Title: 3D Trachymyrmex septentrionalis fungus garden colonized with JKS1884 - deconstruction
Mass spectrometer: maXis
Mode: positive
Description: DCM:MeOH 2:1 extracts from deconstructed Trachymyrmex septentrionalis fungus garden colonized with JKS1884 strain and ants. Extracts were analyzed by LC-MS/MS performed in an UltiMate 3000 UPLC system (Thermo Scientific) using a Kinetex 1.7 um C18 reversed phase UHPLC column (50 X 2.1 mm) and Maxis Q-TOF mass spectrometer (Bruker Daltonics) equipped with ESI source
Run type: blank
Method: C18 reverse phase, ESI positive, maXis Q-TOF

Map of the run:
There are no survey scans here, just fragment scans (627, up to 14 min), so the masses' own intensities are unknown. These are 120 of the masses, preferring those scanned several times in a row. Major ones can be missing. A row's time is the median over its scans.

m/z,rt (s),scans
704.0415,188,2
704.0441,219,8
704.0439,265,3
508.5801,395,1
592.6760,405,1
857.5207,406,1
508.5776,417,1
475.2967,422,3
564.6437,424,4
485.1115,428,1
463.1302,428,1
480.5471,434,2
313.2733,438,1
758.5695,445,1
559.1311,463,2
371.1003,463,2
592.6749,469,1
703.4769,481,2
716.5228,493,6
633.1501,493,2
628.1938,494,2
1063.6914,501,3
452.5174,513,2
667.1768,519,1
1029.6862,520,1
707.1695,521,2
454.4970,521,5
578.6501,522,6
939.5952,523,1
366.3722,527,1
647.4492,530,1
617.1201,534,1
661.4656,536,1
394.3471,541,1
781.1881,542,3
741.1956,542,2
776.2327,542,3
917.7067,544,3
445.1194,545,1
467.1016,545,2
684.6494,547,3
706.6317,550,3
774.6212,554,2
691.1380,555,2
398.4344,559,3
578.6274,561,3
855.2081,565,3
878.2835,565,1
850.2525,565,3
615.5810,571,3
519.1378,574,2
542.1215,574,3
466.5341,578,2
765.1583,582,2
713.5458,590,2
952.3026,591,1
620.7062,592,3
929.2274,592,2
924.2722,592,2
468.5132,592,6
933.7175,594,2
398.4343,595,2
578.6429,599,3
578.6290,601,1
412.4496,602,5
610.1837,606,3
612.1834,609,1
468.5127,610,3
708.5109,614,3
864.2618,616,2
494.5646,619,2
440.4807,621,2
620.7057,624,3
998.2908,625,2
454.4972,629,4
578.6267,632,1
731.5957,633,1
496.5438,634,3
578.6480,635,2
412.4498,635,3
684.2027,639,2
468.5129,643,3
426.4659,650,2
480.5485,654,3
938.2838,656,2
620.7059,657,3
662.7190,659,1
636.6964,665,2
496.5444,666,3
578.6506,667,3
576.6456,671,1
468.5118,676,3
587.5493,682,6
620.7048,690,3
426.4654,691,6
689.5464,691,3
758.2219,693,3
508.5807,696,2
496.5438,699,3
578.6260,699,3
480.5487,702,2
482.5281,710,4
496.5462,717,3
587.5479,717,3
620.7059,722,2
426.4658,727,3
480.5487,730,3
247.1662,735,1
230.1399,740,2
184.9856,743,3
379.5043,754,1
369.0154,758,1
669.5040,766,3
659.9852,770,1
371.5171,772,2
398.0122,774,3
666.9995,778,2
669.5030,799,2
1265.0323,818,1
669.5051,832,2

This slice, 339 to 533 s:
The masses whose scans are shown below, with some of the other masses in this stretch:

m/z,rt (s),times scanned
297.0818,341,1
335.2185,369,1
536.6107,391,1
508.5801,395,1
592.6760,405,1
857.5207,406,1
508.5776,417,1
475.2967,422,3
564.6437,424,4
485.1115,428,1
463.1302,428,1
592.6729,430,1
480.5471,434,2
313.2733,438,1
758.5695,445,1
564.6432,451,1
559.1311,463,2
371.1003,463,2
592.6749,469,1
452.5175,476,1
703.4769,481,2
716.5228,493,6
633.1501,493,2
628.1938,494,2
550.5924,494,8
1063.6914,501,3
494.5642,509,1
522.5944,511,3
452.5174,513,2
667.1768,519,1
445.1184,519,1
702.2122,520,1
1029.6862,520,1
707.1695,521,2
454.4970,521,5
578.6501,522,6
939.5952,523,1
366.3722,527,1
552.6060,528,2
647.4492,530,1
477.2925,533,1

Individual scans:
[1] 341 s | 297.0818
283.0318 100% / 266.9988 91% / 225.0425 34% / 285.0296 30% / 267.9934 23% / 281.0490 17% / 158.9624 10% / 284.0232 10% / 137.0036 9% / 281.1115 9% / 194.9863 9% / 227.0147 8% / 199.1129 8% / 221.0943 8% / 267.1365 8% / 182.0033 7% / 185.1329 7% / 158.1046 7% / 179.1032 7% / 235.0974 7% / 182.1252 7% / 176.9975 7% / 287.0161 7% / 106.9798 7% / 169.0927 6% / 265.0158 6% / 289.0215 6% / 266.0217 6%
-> Likely siloxane background ion. This scan alone may not settle the call. Estimated probability 0.93.

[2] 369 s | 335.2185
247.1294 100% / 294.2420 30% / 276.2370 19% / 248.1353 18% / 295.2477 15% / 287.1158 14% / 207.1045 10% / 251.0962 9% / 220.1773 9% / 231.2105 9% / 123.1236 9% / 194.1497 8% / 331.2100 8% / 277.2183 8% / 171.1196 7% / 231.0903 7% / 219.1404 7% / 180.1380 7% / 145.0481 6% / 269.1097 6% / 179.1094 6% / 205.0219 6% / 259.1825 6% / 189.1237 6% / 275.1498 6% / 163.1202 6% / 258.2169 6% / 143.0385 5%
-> Best ion formula, uncertain: C18H32NaO4+. This scan alone may not settle the call.

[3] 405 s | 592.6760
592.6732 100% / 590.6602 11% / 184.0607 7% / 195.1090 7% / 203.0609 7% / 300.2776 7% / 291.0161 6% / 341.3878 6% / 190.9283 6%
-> Best ion formula, uncertain: C41H86N+. This scan alone may not settle the call.

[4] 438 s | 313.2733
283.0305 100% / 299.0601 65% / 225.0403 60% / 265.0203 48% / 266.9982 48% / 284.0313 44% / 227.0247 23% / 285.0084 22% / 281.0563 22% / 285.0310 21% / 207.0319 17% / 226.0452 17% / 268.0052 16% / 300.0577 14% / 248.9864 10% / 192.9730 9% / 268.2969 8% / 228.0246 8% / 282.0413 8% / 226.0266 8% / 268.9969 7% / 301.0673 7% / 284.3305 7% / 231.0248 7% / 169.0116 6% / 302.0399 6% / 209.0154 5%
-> Likely siloxane background ion. Estimated probability 0.95.

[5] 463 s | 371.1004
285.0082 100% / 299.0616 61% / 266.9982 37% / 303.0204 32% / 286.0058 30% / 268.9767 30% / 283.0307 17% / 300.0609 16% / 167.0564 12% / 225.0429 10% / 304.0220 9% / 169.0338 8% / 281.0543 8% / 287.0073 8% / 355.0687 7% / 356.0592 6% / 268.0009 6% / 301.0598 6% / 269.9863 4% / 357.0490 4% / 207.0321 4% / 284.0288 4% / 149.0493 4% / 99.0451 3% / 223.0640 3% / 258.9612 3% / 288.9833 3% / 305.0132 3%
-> Likely siloxane background ion. Estimated probability 0.95.

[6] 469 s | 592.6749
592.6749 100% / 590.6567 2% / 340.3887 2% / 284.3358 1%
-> Best ion formula, uncertain: C41H86N+.

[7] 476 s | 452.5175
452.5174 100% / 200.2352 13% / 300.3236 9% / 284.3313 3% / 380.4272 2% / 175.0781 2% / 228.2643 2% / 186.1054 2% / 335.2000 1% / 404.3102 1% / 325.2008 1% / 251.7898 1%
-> Best ion formula, uncertain: C31H66N+.

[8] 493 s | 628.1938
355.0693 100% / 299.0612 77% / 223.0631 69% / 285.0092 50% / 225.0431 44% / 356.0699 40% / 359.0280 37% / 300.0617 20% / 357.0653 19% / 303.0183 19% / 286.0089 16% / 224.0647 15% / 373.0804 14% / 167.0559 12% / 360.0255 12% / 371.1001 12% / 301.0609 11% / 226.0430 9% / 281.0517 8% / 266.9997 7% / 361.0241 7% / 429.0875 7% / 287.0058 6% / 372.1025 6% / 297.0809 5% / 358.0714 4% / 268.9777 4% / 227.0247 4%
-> Likely siloxane background ion. Estimated probability 0.95.

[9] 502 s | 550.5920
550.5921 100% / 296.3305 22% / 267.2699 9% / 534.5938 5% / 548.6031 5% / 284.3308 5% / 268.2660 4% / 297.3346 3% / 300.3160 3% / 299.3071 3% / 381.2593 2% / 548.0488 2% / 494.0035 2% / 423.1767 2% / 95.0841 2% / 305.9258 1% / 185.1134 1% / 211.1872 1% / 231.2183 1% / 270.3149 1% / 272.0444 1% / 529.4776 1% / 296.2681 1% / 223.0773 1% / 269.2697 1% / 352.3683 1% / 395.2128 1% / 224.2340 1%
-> Best ion formula, uncertain: C37H76NO+. Estimated probability 0.69.
Annotated peaks:
267.2699 = C18H35O+
270.3149 = C18H40N+
284.3308 = C19H42N+
296.3305 = C20H42N+
550.5921 = precursor

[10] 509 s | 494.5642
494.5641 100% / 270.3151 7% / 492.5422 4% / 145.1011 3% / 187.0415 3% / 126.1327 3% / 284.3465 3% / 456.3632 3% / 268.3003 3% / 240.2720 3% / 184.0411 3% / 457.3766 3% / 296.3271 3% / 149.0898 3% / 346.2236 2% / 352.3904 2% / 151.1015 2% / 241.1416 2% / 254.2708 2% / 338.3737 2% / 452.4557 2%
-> Best ion formula, uncertain: C34H72N+.

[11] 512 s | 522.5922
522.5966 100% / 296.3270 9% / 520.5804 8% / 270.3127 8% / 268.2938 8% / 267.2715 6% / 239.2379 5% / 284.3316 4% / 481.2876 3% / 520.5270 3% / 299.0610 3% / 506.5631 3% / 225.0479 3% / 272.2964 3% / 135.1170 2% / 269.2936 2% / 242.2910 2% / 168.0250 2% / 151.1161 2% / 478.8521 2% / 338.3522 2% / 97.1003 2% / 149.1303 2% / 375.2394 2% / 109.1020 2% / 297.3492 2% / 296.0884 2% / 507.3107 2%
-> By mass alone: 135.1170 C10H15+, 109.1020 C8H13+. No confident formula. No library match.

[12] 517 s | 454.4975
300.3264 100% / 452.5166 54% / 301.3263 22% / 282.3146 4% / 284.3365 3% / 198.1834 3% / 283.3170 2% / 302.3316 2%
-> Best ion formula, uncertain: C30H64NO+. Estimated probability 0.81.
Annotated peaks:
282.3146 = C19H40N+
300.3264 = C19H42NO+

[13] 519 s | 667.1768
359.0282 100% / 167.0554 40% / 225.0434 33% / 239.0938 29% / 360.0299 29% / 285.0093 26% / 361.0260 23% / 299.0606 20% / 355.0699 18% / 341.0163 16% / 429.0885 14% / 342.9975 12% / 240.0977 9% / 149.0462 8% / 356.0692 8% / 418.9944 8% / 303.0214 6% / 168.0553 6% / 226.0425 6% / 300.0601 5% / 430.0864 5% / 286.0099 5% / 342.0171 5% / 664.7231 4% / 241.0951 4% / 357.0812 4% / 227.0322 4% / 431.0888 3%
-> Likely siloxane background ion. Estimated probability 0.95.

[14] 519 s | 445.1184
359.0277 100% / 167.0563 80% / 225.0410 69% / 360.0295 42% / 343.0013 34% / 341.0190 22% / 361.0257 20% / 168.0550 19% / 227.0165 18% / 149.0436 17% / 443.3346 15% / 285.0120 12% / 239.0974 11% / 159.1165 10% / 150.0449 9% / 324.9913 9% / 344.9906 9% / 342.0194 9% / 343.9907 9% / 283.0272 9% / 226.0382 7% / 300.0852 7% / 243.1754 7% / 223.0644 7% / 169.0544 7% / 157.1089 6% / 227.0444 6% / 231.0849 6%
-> Likely siloxane background ion. Estimated probability 0.95.

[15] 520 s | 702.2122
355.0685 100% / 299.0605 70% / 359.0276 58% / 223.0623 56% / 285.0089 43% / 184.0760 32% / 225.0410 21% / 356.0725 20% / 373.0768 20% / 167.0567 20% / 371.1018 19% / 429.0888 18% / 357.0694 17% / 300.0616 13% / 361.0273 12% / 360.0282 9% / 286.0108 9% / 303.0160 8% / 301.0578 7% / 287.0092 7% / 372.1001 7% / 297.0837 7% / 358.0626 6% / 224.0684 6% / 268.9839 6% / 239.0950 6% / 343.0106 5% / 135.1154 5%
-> Likely siloxane background ion. Estimated probability 0.95.

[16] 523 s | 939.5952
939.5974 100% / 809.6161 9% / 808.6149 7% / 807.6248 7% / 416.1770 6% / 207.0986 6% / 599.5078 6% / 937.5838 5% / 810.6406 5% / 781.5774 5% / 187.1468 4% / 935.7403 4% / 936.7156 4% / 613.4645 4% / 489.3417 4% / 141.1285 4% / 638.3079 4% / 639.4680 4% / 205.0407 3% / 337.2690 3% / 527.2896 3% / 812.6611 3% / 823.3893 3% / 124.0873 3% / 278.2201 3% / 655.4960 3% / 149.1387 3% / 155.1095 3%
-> Best ion formula, uncertain: C56H84NaO10+. This ion alone may not settle the call.

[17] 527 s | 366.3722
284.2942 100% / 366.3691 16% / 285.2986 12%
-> [M+H]+ of C24H47NO; probably N-cyclohexyloctadecanamide, CCCCCCCCCCCCCCCCCC(=O)NC1CCCCC1 or a near isomer. Estimated probability 0.77. Class: Fatty Acyls.
Annotated peaks:
284.2942 = C18H38NO+ (loss of C6H10)

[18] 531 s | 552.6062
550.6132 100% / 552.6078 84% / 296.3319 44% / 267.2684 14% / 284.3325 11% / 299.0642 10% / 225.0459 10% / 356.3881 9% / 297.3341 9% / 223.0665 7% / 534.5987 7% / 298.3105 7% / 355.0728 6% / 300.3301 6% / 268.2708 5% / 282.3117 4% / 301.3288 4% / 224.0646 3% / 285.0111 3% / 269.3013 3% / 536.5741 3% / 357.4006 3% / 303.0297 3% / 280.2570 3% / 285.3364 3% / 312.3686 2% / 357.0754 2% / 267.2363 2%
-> Best ion formula, uncertain: C37H78NO+.

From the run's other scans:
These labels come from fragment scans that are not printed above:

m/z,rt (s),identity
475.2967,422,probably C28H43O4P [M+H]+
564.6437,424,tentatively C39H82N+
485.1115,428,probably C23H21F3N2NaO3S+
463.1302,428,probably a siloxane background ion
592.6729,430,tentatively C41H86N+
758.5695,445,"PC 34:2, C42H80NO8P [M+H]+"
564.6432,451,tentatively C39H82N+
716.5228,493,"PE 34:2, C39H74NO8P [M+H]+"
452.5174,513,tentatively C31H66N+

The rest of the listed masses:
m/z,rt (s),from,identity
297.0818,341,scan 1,probably a siloxane background ion
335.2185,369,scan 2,tentatively C18H32NaO4+
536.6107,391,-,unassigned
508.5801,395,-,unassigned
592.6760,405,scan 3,tentatively C41H86N+
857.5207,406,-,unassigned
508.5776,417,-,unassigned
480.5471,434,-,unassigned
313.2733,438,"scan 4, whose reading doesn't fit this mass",unassigned
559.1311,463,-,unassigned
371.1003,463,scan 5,probably a siloxane background ion
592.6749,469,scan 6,tentatively C41H86N+
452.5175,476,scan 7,tentatively C31H66N+
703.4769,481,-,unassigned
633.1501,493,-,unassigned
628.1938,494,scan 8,probably a siloxane background ion
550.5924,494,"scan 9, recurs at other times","tentatively C37H76NO+ (perhaps background, or a peak's tail)"
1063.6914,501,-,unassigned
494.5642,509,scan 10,tentatively C34H72N+
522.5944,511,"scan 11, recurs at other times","unassigned (perhaps background, or a peak's tail)"
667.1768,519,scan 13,probably a siloxane background ion
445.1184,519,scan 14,probably a siloxane background ion
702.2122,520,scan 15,probably a siloxane background ion
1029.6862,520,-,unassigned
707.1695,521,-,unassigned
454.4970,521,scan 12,tentatively C30H64NO+
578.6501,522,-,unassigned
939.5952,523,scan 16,tentatively C56H84NaO10+
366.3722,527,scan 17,"likely N-cyclohexyloctadecanamide or an isomer, C24H47NO [M+H]+, usually a lab contaminant"
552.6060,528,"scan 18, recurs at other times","tentatively C37H78NO+ (perhaps background, or a peak's tail)"
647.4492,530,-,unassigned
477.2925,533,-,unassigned